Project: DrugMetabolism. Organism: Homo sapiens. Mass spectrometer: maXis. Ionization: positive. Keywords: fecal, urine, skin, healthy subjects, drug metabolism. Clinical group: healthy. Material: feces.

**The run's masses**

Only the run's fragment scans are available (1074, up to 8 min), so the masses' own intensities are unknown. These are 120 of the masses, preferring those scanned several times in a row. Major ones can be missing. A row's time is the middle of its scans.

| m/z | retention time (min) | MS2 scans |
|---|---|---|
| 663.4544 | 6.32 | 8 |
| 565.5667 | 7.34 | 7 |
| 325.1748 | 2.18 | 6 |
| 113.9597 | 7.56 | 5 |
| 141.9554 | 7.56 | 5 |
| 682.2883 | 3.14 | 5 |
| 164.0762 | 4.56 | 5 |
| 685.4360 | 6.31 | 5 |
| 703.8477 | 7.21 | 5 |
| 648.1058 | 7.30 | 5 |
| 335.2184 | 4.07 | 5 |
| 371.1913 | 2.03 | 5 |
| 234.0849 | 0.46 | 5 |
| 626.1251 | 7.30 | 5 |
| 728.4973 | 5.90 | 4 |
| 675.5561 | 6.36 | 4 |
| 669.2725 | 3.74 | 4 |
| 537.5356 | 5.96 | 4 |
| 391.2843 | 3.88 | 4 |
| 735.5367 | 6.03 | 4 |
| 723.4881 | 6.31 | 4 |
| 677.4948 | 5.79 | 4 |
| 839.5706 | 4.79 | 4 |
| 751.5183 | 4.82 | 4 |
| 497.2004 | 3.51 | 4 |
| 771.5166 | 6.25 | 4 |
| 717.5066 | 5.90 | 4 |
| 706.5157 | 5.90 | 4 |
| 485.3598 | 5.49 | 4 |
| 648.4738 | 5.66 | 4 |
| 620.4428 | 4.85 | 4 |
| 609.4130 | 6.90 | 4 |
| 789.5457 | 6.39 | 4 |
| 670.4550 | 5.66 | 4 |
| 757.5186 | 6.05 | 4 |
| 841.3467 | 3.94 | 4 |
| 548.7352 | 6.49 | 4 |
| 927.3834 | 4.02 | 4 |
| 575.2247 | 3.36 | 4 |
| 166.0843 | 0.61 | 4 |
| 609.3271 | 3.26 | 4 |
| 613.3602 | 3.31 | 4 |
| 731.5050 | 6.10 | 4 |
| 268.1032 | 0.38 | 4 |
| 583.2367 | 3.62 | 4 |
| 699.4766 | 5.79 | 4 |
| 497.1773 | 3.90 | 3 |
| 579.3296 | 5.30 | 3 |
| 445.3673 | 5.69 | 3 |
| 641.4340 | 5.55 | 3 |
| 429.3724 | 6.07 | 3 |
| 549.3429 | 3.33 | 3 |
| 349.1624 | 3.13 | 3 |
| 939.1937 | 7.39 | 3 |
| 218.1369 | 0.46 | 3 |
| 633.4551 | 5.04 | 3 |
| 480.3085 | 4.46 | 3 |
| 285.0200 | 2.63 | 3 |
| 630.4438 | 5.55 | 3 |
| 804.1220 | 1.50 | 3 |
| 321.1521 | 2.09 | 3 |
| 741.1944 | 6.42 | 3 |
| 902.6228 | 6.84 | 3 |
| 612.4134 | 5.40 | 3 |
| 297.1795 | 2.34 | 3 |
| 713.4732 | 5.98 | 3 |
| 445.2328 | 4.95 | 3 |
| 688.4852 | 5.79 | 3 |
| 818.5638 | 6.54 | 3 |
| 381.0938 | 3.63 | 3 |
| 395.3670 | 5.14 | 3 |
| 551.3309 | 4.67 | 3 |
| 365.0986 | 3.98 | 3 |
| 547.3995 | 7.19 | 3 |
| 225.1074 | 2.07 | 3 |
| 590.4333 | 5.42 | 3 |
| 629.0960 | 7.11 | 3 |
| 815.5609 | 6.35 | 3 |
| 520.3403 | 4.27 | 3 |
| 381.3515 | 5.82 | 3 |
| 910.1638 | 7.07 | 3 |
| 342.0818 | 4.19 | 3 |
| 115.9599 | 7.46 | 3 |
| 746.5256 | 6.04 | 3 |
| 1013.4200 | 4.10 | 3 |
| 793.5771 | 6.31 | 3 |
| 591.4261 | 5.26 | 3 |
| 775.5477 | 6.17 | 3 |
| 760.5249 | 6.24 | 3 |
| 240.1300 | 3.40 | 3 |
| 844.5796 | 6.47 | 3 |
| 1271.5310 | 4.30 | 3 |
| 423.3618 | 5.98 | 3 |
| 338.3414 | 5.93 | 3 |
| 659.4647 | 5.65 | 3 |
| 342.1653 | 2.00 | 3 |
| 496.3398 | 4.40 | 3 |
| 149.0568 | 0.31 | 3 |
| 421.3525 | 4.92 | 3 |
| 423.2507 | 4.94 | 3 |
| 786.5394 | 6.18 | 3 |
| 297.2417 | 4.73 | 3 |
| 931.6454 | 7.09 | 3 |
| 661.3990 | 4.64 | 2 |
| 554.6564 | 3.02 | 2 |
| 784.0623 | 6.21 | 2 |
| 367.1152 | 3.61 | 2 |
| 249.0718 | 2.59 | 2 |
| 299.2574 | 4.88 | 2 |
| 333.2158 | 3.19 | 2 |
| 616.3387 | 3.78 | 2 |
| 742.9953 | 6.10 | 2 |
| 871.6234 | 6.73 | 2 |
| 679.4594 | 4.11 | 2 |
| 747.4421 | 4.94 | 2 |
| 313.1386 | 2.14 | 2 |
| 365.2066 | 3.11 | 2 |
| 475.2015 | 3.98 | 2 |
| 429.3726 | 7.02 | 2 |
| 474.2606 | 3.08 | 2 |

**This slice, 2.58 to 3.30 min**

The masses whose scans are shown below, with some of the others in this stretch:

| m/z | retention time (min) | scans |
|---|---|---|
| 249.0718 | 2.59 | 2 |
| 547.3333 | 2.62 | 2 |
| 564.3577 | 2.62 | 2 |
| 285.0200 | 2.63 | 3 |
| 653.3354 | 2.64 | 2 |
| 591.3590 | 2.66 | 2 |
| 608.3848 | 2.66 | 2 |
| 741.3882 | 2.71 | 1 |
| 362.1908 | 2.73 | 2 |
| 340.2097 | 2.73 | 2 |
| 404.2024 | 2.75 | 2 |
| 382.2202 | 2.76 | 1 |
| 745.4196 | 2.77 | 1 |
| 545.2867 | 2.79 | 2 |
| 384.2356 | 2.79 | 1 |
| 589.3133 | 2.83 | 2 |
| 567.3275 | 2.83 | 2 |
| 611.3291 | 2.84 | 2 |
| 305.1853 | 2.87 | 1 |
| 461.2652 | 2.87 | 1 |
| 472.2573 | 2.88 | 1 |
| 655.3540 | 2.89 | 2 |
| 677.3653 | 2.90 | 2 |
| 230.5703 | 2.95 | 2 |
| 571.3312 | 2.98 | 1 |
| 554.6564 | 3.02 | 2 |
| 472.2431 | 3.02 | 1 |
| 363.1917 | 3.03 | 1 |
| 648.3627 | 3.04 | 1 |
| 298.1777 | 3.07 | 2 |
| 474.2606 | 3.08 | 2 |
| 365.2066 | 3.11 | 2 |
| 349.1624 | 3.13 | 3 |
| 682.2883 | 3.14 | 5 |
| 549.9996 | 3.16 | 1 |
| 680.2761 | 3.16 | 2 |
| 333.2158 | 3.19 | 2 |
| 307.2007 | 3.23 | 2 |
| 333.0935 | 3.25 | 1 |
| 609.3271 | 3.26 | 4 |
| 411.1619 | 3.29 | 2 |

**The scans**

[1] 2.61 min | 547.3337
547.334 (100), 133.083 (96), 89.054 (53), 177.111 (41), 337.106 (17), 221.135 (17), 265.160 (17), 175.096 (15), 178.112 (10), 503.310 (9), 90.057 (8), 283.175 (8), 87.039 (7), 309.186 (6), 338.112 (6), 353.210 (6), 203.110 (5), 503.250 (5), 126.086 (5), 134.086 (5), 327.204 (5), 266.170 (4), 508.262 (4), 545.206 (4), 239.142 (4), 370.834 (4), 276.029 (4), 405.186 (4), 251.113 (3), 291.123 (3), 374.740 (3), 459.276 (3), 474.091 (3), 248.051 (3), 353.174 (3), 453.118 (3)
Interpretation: Ion formula probably C24H51O13+. This scan alone may not settle the call.

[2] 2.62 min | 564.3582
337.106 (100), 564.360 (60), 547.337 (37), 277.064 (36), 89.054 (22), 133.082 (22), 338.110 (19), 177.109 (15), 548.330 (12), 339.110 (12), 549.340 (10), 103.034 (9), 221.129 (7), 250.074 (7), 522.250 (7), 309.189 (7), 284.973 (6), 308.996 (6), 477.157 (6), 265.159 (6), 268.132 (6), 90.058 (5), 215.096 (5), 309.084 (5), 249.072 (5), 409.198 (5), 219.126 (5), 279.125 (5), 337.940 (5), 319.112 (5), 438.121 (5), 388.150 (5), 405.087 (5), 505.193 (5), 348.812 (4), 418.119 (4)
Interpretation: Ion formula probably C24H54NO13+. This scan alone may not settle the call. Much of the strong signal is not assigned to this ion.

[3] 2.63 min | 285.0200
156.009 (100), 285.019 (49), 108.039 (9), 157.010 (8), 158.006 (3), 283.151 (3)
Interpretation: [M+H]+ of C10H9ClN4O2S, probably Sulfachloropyridazine, Nc1ccc(S(=O)(=O)Nc2ccc(Cl)nn2)cc1. (p = 0.89).
Candidates for C10H9ClN4O2S [M+H]+, with the chance of each:
  0.89 Sulfachloropyridazine, Nc1ccc(S(=O)(=O)Nc2ccc(Cl)nn2)cc1
  0.04 Sulfaclozine, Nc1ccc(S(=O)(=O)Nc2cncc(Cl)n2)cc1
  0.07 other

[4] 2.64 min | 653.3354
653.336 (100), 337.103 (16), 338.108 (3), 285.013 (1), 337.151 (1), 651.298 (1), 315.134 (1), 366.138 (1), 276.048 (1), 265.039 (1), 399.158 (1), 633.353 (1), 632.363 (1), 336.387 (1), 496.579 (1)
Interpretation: Ion formula probably C28H54NaO15+. This ion alone may not settle the call. (p = 0.65)

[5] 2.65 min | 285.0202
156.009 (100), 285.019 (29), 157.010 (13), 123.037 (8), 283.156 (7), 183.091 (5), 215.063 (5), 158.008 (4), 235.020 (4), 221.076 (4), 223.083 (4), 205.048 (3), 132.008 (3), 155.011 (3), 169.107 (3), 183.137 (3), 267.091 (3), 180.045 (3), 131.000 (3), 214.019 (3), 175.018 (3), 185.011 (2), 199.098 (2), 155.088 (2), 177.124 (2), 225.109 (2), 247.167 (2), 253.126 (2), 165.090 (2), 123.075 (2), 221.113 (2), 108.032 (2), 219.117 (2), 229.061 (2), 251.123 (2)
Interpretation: Tentatively Sulfaclozine, Nc1ccc(S(=O)(=O)Nc2cncc(Cl)n2)cc1 (C10H9ClN4O2S, [M+H]+). (p = 0.56).
Candidates for C10H9ClN4O2S [M+H]+, with the chance of each:
  0.56 Sulfaclozine, Nc1ccc(S(=O)(=O)Nc2cncc(Cl)n2)cc1
  0.36 Sulfachloropyridazine, Nc1ccc(S(=O)(=O)Nc2ccc(Cl)nn2)cc1
  0.08 other

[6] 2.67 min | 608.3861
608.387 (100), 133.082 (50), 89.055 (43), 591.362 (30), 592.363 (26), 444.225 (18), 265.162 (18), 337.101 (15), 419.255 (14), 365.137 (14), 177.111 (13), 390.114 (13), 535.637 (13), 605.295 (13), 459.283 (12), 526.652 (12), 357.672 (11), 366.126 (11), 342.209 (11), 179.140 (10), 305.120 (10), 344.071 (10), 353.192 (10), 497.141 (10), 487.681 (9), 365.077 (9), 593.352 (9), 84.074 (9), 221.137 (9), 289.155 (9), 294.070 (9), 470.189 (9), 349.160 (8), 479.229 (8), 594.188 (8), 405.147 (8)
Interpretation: Ion formula C26H58NO14+; adduct and structure open. This scan alone may not settle the call.

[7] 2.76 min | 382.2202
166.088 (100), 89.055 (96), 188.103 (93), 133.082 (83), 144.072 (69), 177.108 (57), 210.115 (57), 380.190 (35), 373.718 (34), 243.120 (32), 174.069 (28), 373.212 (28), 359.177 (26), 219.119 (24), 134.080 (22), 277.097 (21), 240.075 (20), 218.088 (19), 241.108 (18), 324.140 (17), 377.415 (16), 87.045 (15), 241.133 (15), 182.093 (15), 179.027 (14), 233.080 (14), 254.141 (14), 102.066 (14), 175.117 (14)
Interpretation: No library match. No confident formula. Small ions: 134.080 C5H12NO3+, 87.045 C4H7O2+.

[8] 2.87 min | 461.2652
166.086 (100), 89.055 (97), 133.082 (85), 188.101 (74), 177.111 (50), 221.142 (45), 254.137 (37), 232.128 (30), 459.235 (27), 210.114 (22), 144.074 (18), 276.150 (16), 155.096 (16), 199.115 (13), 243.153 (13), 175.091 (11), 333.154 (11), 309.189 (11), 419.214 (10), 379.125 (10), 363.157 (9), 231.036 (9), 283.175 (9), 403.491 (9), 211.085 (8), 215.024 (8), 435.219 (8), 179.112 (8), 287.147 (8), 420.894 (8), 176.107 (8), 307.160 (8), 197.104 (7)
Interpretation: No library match. No confident formula. Precursor loses C3H6 to 419.214. Small ions: 144.074 C5H10N3O2+.

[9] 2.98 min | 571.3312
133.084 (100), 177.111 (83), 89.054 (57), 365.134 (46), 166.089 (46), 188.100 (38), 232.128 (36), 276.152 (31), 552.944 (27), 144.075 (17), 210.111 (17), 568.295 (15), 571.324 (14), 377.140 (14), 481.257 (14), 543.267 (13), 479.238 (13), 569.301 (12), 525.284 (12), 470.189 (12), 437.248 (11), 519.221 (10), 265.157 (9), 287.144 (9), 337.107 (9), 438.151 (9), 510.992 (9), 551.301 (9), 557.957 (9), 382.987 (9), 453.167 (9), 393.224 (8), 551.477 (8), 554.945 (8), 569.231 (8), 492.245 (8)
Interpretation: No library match. No confident formula. Precursor loses C2H6O to 525.284. Small ions: 144.075 C5H10N3O2+.

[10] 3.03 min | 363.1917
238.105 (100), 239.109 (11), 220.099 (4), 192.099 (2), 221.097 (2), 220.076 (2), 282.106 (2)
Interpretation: Ion formula probably C19H27N2O5+. (p = 0.65).
Candidates for C19H26N2O5 [M+H]+, with the chance of each:
  0.10 O=C(NC1CCCCC1)NC1C2COC(O2)C(Oc2ccccc2)C1O
  0.90 other
Assigned peaks:
  238.105 C12H16NO4+

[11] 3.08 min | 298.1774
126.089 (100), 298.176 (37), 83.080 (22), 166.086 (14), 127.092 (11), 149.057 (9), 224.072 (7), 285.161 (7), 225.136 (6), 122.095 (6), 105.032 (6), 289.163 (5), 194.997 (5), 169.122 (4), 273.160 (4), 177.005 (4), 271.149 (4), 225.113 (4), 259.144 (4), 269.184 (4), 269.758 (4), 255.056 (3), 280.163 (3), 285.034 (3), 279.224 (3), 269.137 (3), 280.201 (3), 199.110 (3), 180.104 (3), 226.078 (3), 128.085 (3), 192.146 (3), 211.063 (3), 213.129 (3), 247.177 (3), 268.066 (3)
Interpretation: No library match. Ranked ion formulas (unconfirmed): C14H24N3O4+, score 0.45; C19H24NO2+, score 0.23.

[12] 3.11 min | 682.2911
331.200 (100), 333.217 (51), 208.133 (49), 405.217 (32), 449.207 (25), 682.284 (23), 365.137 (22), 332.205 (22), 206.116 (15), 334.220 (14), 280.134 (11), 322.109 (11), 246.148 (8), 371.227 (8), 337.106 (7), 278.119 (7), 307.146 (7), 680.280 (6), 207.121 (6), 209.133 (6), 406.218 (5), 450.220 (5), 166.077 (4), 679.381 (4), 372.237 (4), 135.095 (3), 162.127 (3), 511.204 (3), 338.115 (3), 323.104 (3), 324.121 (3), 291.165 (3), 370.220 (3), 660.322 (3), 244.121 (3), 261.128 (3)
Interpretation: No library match. Ranked ion formulas (unconfirmed): C29H48NO17+, score 0.21.

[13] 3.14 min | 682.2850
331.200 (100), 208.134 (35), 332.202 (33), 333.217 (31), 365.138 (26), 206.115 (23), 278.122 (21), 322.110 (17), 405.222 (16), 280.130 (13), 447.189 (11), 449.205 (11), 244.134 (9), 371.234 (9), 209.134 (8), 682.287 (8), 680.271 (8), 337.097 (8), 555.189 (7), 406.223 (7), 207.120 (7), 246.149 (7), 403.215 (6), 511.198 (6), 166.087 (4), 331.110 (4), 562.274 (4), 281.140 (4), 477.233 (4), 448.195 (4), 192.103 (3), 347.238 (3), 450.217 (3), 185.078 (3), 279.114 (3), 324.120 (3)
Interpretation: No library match. Ranked ion formulas (unconfirmed): C36H44NO12+, score 0.11.

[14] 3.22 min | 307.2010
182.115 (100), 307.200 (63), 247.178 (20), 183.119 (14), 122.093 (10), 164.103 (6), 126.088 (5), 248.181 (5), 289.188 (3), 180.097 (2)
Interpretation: Ion C17H27N2O3+, likely [M+H]+ of C17H26N2O3; structure open. (p = 0.81).
Assigned peaks:
  307.200 C17H27N2O3+ precursor
  247.178 C15H23N2O+ (C2H4O2 lost)
  182.115 C10H16NO2+

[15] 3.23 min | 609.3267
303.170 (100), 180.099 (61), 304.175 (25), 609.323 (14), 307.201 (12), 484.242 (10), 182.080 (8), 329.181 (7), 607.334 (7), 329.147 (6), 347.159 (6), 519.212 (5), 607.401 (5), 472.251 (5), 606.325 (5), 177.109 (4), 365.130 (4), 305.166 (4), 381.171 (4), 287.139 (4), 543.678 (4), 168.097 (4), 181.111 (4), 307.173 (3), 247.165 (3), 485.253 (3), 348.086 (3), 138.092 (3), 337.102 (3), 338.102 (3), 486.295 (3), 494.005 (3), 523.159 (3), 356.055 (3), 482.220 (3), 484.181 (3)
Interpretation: Ion C33H45N4O7+, likely [M+H]+ of C33H44N4O7; structure open. (p = 0.79). Class: Tetrapyrroles and derivatives. This scan alone may not settle the call.
Candidates for C33H44N4O7 [M+H]+, with the chance of each:
  0.22 CCC1=C(C)C(Cc2[nH]c(Cc3[nH]c(CC4NC(=O)C(C)=C4CCO)c(C)c3CCC(=O)O)c(CCC(=O)O)c2C)NC1=O
  0.03 CC=C1C(=O)NC(Cc2[nH]c(Cc3[nH]c(=CC4NC(=O)C(C)C4CC)c(=CO)c3CCC(=O)O)c(CCC(=O)O)c2C)C1C
  0.03 CCC1C(=O)NC(Cc2[nH]c(Cc3[nH]c(C=C4NC(=O)C(C)C4CC)c(C)c3CCC(=O)O)c(CCC(=O)O)c2C)C1=CO
  0.72 other
Assigned peaks:
  609.323 C33H45N4O7+ precursor
  472.251 C30H34NO4+
  365.130 C17H21N2O7+
  347.159 C18H23N2O5+
  307.201 C17H27N2O3+
  305.166 C20H21N2O+
  182.080 C9H12NO3+

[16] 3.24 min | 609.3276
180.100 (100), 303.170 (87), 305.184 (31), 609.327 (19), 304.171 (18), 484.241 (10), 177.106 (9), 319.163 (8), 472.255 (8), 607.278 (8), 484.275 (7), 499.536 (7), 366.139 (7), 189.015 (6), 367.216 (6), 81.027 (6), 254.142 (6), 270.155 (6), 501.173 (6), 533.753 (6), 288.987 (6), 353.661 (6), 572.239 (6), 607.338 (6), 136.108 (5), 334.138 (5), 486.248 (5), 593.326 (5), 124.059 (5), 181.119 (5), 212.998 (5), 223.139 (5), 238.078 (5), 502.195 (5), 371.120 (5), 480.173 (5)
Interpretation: Ion formula probably C33H45N4O7+. (p = 0.55).
Candidates for C33H44N4O7 [M+H]+, with the chance of each:
  0.04 CCC1=C(C)C(O)(Cc2[nH]c(Cc3[nH]c(C=C4NC(=O)C(C)C4CC)c(C)c3CCC(=O)O)c(CCC(=O)O)c2C)NC1=O
  0.04 CCC1C(=O)NC(Cc2[nH]c(Cc3[nH]c(C=C4NC(=O)C(C)C4CC)c(C)c3CCC(=O)O)c(CCC(=O)O)c2C)C1=CO
  0.03 CC=C1C(=O)NC(Cc2[nH]c(Cc3[nH]c(C=C4C(CC)C(C)C5(O)ON45)c(C)c3CCC(=O)O)c(CCC(=O)O)c2C)C1C
  0.89 other
Assigned peaks:
  609.327 C33H45N4O7+ precursor
  486.248 C27H36NO7+
  484.275 C27H38N3O5+
  480.173 C25H26N3O7+
  371.120 C19H19N2O6+
  334.138 C16H20N3O5+
  319.163 C17H23N2O4+
  303.170 C17H23N2O3+
  270.155 C10H24NO7+
  223.139 C7H19N4O4+
  189.015 C5H5N2O6+
  181.119 C6H17N2O4+
  180.100 C10H14NO2+
  136.108 C4H14N3O2+
  124.059 C3H10NO4+

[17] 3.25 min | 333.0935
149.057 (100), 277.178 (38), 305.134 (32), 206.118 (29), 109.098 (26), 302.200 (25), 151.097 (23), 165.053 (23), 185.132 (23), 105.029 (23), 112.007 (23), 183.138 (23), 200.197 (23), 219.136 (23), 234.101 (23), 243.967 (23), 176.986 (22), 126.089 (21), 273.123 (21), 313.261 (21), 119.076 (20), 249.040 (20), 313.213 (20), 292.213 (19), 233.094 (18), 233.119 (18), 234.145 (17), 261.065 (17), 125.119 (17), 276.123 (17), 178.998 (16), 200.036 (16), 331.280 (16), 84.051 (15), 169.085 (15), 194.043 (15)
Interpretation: Ion formula probably C17H17O7+. This scan alone may not settle the call. Much of the strong signal is not assigned to this ion.

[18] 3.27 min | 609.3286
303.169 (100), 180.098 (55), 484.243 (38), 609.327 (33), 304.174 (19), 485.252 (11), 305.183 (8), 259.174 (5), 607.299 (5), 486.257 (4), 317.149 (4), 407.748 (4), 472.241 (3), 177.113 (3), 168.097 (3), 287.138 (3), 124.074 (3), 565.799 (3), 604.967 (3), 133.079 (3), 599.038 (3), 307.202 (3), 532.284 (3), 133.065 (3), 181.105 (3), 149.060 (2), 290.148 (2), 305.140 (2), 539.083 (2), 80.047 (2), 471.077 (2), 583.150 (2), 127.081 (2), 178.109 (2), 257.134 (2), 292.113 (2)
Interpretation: Ion C33H45N4O7+, likely [M+H]+ of C33H44N4O7; structure open. This scan alone may not settle the call. (p = 0.79).
Candidates for C33H44N4O7 [M+H]+, with the chance of each:
  0.22 CCC1=C(C)C(Cc2[nH]c(Cc3[nH]c(CC4NC(=O)C(C)=C4CCO)c(C)c3CCC(=O)O)c(CCC(=O)O)c2C)NC1=O
  0.03 CC=C1C(=O)NC(Cc2[nH]c(Cc3[nH]c(=CC4NC(=O)C(C)C4CC)c(=CO)c3CCC(=O)O)c(CCC(=O)O)c2C)C1C
  0.03 CCC1C(=O)NC(Cc2[nH]c(Cc3[nH]c(C=C4NC(=O)C(C)C4CC)c(C)c3CCC(=O)O)c(CCC(=O)O)c2C)C1=CO
  0.72 other
Assigned peaks:
  609.327 C33H45N4O7+ precursor
  485.252 C28H37O7+
  303.169 C17H23N2O3+
  259.174 C11H23N4O3+

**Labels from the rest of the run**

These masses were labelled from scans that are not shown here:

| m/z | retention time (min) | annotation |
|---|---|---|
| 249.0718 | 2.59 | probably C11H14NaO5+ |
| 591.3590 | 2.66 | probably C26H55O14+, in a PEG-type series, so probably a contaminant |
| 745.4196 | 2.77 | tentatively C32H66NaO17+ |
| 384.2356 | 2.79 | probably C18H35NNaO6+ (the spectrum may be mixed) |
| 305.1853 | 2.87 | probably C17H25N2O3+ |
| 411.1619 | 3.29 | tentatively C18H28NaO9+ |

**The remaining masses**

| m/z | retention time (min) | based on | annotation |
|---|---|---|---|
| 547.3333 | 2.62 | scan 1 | tentatively C24H51O13+, in a PEG-type series, so probably a contaminant |
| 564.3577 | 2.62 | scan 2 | tentatively C24H54NO13+ (the spectrum may be mixed), in a PEG-type series, so probably a contaminant |
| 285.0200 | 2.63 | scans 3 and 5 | likely Sulfachloropyridazine, C10H9ClN4O2S [M+H]+, often an added standard |
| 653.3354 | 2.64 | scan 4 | tentatively C28H54NaO15+ |
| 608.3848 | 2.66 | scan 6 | probably C26H58NO14+, in a PEG-type series, so probably a contaminant |
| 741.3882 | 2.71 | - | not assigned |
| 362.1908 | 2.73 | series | probably an ethoxylated polymer, in a series 44.026 Da apart in neutral mass |
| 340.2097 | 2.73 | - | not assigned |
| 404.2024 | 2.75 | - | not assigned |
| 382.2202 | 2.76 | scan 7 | not assigned |
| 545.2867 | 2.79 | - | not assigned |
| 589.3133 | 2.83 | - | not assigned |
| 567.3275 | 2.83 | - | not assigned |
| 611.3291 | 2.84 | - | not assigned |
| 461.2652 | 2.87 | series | probably an ethoxylated polymer, in a series 44.026 Da apart in neutral mass |
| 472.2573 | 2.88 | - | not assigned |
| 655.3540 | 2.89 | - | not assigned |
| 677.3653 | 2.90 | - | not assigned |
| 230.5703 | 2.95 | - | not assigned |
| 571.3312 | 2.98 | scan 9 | not assigned |
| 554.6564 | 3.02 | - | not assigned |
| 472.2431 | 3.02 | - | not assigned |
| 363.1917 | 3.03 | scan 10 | tentatively C19H27N2O5+ |
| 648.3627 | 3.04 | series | probably an ethoxylated polymer, in a series 44.026 Da apart in neutral mass |
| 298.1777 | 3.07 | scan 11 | not assigned |
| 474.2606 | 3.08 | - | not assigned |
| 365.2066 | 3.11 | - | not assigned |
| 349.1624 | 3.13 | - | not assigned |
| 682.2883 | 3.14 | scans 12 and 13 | not assigned |
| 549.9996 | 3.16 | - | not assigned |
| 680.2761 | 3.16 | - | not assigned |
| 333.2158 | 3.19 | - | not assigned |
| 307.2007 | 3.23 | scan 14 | probably C17H26N2O3 [M+H]+ |
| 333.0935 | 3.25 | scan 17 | tentatively C17H17O7+ (the spectrum may be mixed) |
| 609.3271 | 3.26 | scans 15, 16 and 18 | probably C33H44N4O7 [M+H]+ |